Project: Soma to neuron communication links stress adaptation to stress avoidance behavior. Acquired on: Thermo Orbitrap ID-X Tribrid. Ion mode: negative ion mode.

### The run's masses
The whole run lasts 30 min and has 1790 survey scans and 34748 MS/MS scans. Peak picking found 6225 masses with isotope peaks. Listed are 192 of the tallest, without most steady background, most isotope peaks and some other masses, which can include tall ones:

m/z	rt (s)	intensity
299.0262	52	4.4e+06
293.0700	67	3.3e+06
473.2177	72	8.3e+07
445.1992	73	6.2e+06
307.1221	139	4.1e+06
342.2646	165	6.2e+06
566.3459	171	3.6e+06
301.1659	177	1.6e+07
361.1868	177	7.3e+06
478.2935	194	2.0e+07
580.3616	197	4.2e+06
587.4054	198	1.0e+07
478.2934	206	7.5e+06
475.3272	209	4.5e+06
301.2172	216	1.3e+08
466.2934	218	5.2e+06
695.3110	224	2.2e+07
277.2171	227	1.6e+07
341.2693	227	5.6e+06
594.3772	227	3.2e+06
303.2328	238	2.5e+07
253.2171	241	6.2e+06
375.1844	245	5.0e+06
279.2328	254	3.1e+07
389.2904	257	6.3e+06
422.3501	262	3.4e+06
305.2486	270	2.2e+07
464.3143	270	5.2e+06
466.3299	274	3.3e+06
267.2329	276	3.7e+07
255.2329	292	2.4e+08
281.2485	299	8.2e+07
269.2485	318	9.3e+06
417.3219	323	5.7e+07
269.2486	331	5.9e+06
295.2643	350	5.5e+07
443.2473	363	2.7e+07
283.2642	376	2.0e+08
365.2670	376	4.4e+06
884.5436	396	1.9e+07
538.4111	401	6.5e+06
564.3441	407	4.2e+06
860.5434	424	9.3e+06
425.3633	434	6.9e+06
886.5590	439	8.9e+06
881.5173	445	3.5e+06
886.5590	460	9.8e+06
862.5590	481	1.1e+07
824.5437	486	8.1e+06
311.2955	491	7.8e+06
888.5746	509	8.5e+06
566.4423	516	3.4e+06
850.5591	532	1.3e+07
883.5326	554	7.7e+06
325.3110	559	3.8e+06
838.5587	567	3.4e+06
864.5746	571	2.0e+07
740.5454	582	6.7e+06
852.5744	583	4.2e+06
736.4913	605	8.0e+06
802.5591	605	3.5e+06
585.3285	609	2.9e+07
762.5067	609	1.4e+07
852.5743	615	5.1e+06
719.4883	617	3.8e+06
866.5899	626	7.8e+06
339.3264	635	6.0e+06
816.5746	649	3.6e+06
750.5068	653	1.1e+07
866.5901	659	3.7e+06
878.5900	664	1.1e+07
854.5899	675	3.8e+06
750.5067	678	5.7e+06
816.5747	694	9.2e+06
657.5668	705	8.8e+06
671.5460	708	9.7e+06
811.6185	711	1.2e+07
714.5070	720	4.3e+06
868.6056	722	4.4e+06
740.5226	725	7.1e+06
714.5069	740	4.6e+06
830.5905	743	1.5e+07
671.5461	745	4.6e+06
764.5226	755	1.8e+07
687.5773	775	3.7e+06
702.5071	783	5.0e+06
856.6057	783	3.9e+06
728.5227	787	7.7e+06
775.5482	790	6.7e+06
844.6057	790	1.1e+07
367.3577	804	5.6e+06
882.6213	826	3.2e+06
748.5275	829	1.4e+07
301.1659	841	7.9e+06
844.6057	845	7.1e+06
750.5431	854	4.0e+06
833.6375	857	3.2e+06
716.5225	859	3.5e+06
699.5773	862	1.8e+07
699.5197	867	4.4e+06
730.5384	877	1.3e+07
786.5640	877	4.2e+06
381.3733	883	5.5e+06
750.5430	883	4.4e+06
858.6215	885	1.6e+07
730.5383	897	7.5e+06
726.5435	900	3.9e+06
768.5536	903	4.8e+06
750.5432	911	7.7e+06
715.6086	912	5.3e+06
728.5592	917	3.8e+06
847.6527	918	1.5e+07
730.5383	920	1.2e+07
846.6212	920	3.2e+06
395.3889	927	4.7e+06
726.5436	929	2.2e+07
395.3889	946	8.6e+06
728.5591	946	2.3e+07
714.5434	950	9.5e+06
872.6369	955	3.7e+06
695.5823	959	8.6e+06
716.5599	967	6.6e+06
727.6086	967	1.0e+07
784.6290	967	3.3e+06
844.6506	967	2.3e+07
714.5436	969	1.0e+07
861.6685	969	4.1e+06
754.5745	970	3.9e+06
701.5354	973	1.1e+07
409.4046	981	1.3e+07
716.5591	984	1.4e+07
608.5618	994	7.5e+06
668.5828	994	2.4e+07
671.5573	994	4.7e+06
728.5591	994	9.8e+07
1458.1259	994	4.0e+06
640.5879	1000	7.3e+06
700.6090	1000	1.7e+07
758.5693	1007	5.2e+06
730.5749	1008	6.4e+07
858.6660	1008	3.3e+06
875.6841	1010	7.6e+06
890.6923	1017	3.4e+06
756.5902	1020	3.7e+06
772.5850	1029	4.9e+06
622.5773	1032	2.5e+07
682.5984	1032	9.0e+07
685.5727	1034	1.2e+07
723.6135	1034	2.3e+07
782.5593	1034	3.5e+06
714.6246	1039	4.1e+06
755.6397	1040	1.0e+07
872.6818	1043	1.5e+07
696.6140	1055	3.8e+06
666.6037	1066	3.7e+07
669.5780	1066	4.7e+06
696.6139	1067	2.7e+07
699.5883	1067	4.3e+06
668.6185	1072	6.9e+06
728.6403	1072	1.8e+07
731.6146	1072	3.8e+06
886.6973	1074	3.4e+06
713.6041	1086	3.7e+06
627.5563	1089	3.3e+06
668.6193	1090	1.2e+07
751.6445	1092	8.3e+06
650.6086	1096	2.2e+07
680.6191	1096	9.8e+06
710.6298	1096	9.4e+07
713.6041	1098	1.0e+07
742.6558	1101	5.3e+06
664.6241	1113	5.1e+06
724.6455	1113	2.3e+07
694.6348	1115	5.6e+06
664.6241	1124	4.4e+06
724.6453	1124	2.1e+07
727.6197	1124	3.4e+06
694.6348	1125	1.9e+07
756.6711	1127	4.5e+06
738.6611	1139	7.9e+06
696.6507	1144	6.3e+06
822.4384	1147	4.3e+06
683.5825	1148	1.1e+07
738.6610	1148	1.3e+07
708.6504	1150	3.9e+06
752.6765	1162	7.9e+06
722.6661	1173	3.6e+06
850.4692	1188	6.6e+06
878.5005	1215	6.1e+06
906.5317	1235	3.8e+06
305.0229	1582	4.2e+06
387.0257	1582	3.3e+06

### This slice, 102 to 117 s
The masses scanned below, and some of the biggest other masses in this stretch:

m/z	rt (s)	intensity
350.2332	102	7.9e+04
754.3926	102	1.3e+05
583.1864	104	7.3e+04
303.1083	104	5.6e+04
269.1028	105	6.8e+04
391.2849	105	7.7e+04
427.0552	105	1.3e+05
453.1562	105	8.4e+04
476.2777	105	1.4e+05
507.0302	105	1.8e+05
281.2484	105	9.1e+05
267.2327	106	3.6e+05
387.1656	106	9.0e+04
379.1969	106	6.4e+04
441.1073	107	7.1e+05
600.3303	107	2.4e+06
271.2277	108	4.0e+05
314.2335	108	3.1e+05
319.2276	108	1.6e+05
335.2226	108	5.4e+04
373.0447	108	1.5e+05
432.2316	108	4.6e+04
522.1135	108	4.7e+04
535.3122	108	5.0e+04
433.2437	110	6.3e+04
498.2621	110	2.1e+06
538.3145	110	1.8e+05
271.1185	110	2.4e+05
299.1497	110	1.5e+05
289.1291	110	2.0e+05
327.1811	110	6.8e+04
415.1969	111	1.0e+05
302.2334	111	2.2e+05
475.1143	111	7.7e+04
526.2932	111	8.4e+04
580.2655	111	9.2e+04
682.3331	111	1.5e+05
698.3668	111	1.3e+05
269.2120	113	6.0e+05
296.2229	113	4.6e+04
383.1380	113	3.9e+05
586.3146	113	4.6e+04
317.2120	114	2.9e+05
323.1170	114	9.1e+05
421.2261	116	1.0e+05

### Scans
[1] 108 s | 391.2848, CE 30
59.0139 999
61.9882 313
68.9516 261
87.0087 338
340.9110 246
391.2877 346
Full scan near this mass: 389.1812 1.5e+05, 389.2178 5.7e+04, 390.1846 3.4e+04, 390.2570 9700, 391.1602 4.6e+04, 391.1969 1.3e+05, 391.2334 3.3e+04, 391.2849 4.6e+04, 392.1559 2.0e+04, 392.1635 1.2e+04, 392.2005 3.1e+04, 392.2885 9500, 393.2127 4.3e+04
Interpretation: Ion formula C24H39O4-; adduct and structure open. Estimated probability 0.92.
Peaks: 391.2877 = precursor | 87.0087 = C3H3O3- | 59.0139 = C2H3O2-

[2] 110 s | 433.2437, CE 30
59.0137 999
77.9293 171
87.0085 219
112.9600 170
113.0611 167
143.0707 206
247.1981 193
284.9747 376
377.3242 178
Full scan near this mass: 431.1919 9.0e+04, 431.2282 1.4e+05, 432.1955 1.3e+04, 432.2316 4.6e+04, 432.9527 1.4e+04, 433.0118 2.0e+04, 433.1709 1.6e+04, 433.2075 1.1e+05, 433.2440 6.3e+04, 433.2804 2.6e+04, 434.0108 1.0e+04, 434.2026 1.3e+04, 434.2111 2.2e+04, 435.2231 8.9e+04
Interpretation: Ion formula probably C21H37O9-. A better scan would help confirm this. Estimated probability 0.89. The spectrum may be mixed.
Peaks: 143.0707 = C7H11O3- | 113.0611 = C6H9O2- | 87.0085 = C3H3O3- | 59.0137 = C2H3O2-

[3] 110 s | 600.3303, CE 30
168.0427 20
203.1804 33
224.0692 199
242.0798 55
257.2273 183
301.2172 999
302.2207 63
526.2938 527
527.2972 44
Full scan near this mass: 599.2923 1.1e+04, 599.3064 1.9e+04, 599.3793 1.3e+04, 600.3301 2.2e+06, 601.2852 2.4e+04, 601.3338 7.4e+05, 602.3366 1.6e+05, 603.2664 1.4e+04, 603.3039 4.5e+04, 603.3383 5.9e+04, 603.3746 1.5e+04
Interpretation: Tentatively the lipid LPC 20:5 (C28H48NO7P, [M+CH3COO]-). Estimated probability 0.52.
Peaks: 526.2938 = C27H45NO7P- (loss of C3H6O2) | 301.2172 = C20H29O2- | 257.2273 = C19H29- | 242.0798 = C7H17NO6P- | 224.0692 = C7H15NO5P-

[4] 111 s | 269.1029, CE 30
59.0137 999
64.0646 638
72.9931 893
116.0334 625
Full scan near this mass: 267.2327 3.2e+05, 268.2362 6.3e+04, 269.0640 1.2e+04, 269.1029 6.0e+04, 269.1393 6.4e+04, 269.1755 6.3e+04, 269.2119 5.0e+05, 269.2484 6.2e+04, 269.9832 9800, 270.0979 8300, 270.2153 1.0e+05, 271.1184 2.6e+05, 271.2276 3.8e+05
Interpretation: Ion formula probably C13H17O6-. Estimated probability 0.54. The spectrum may be mixed.
Peaks: 72.9931 = C2HO3- (loss of C11H16O3) | 59.0137 = C2H3O2-

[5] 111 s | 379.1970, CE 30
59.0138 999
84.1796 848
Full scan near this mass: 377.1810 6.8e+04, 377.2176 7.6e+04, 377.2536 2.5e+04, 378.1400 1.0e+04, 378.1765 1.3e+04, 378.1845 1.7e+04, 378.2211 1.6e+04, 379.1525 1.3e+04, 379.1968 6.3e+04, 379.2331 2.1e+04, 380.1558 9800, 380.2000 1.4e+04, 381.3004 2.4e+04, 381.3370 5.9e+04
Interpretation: Ion formula probably C17H31O9-. A better scan would help confirm this. Estimated probability 0.83.
Peaks: 59.0138 = C2H3O2-

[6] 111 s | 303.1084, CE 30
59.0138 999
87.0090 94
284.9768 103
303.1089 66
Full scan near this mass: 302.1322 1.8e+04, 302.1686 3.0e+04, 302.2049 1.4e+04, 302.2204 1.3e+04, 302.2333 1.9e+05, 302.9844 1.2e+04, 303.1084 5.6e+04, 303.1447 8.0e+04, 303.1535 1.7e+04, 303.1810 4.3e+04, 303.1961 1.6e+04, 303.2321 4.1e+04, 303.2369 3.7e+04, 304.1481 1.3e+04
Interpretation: Ion formula probably C13H19O8-. Estimated probability 0.73. The spectrum may be mixed.
Peaks: 303.1089 = precursor | 87.0090 = C3H3O3- | 59.0138 = C2H3O2-

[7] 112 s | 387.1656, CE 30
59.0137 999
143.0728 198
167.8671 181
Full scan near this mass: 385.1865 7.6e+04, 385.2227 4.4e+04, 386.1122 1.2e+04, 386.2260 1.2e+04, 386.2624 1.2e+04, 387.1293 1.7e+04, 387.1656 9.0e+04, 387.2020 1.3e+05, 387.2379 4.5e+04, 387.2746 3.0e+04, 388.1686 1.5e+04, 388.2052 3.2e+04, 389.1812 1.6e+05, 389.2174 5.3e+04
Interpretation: Ion formula probably C18H27O9-. Estimated probability 0.88. The spectrum may be mixed.
Peaks: 59.0137 = C2H3O2-

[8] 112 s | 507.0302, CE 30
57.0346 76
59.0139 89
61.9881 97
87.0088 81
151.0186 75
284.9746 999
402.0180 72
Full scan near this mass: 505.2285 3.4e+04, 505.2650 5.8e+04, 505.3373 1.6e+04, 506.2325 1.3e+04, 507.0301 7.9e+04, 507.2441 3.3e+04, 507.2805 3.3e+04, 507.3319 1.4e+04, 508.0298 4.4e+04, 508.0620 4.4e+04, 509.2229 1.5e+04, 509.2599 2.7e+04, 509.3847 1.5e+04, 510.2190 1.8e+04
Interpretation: Formula: undetermined. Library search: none. The spectrum may be mixed.

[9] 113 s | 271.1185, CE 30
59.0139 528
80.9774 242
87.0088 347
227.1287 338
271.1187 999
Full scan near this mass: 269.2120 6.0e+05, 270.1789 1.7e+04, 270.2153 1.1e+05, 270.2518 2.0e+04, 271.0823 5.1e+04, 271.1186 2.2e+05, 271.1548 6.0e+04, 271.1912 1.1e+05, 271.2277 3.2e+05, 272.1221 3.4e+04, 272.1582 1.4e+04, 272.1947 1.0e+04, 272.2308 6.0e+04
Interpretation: Ion formula probably C13H19O6-. Estimated probability 0.79. The spectrum may be mixed.
Peaks: 271.1187 = precursor | 227.1287 = C12H19O4- (loss of CO2) | 87.0088 = C3H3O3- (loss of C10H16O3) | 59.0139 = C2H3O2-

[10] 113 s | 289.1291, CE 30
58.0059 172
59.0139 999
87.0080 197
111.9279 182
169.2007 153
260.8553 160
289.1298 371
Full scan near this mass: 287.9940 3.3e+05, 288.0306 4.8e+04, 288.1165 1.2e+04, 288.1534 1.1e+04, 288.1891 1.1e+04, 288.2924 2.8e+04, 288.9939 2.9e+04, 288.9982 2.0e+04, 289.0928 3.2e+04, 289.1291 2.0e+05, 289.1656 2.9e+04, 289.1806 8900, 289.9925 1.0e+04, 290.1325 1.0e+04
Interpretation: Ion formula probably C13H21O7-. Estimated probability 0.81.
Peaks: 289.1298 = precursor | 87.0080 = C3H3O3- | 59.0139 = C2H3O2-

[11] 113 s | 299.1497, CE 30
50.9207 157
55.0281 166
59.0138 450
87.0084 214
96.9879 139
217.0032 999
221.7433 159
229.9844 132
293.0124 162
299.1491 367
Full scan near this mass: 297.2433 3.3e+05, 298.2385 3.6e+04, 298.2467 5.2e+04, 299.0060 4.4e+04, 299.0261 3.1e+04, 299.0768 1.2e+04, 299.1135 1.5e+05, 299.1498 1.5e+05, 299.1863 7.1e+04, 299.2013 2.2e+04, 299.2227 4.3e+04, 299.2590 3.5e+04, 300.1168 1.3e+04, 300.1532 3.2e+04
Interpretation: Ion formula C15H23O6-; adduct and structure open. This ion alone may not settle the call. The spectrum may be mixed.

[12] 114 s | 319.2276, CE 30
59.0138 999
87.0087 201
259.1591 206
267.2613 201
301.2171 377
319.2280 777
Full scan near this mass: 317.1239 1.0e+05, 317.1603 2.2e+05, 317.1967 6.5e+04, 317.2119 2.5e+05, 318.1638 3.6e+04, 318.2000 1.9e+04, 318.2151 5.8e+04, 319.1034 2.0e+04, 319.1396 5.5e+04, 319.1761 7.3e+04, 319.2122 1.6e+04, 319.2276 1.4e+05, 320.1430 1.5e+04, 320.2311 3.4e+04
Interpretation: Ion C20H31O3-, likely [M-H]- of C20H32O3; structure open. Estimated probability 0.71. The spectrum may be mixed.
Peaks: 319.2280 = precursor | 301.2171 = C20H29O2- (loss of H2O) | 87.0087 = C3H3O3- | 59.0138 = C2H3O2-

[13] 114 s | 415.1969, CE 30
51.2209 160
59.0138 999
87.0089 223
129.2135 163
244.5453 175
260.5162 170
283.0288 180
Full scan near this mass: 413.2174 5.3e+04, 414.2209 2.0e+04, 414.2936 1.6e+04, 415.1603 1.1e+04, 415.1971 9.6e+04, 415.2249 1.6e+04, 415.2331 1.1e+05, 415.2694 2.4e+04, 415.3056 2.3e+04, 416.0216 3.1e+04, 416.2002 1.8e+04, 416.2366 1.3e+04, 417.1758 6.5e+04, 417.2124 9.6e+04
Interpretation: Ion formula probably C20H31O9-. Estimated probability 0.90. The spectrum may be mixed.
Peaks: 87.0089 = C3H3O3- | 59.0138 = C2H3O2-

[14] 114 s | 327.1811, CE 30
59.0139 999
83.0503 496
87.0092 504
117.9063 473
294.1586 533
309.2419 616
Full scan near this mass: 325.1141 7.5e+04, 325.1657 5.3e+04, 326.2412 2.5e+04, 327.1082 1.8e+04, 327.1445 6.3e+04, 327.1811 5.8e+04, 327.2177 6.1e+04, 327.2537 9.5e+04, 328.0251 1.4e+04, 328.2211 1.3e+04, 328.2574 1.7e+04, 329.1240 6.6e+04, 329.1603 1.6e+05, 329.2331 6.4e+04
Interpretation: Ion formula probably C17H27O6-. A better scan would help confirm this. Estimated probability 0.86. The spectrum may be mixed.
Peaks: 87.0092 = C3H3O3- | 83.0503 = C5H7O- | 59.0139 = C2H3O2-

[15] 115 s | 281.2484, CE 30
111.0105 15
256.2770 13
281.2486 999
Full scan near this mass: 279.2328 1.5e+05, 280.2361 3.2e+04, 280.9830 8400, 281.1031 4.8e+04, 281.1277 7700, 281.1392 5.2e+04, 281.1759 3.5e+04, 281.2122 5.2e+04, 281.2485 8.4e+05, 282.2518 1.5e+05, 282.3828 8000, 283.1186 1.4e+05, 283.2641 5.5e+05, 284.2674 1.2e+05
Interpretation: Ion formula probably C18H33O2-. A better scan would help confirm this.

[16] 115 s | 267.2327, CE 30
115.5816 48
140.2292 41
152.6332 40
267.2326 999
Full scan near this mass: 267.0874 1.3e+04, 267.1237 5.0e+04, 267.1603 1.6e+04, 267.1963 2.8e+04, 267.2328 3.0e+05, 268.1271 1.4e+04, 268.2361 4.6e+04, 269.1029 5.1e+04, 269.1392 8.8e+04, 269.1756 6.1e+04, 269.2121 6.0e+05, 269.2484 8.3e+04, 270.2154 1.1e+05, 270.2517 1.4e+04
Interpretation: Ion formula C17H31O2-; adduct and structure open. A better scan would help confirm this.

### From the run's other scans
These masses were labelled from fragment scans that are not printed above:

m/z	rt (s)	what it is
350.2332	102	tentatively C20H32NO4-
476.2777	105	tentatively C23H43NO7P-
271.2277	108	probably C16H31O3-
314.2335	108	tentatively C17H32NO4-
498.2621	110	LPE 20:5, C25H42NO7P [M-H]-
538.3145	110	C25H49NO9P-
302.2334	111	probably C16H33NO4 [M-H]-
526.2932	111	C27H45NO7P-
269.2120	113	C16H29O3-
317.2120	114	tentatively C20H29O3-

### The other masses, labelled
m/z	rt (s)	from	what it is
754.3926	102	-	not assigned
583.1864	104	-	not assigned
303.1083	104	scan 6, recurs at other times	tentatively C13H19O8- (the spectrum may be mixed) (perhaps background, or a peak's tail)
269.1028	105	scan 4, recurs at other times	tentatively C13H17O6- (the spectrum may be mixed) (perhaps background, or a peak's tail)
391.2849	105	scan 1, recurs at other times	C24H39O4- (perhaps background, or a peak's tail)
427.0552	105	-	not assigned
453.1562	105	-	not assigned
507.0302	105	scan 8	not assigned
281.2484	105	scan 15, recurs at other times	tentatively C18H33O2- (perhaps background, or a peak's tail)
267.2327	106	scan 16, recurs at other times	probably C17H31O2- (perhaps background, or a peak's tail)
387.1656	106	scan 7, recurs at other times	tentatively C18H27O9- (the spectrum may be mixed) (perhaps background, or a peak's tail)
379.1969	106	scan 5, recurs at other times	tentatively C17H31O9- (perhaps background, or a peak's tail)
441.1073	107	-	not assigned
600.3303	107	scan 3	tentatively LPC 20:5, C28H48NO7P [M+CH3COO]-
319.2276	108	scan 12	probably C20H32O3 [M-H]- (the spectrum may be mixed)
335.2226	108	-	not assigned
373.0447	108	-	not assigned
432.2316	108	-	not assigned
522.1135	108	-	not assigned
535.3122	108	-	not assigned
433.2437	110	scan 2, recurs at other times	tentatively C21H37O9- (the spectrum may be mixed) (perhaps background, or a peak's tail)
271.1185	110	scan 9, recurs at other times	tentatively C13H19O6- (the spectrum may be mixed) (perhaps background, or a peak's tail)
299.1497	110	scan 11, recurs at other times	probably C15H23O6- (the spectrum may be mixed) (perhaps background, or a peak's tail)
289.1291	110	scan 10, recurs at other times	tentatively C13H21O7- (perhaps background, or a peak's tail)
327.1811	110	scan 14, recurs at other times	tentatively C17H27O6- (the spectrum may be mixed) (perhaps background, or a peak's tail)
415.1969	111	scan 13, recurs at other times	tentatively C20H31O9- (the spectrum may be mixed) (perhaps background, or a peak's tail)
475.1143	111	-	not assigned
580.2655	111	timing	probably [M-H+CH3COONa]- of the molecule that gives 498.2621 (LPE 20:5)
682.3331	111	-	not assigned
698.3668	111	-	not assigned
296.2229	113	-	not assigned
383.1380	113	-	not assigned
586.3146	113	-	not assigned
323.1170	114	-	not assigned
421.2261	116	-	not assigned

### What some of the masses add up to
- At 110 s, 2 masses probably come from one molecule, LPE 20:5 (C25H42NO7P): 498.2621 [M-H]- and 580.2655 [M-H+CH3COONa]-.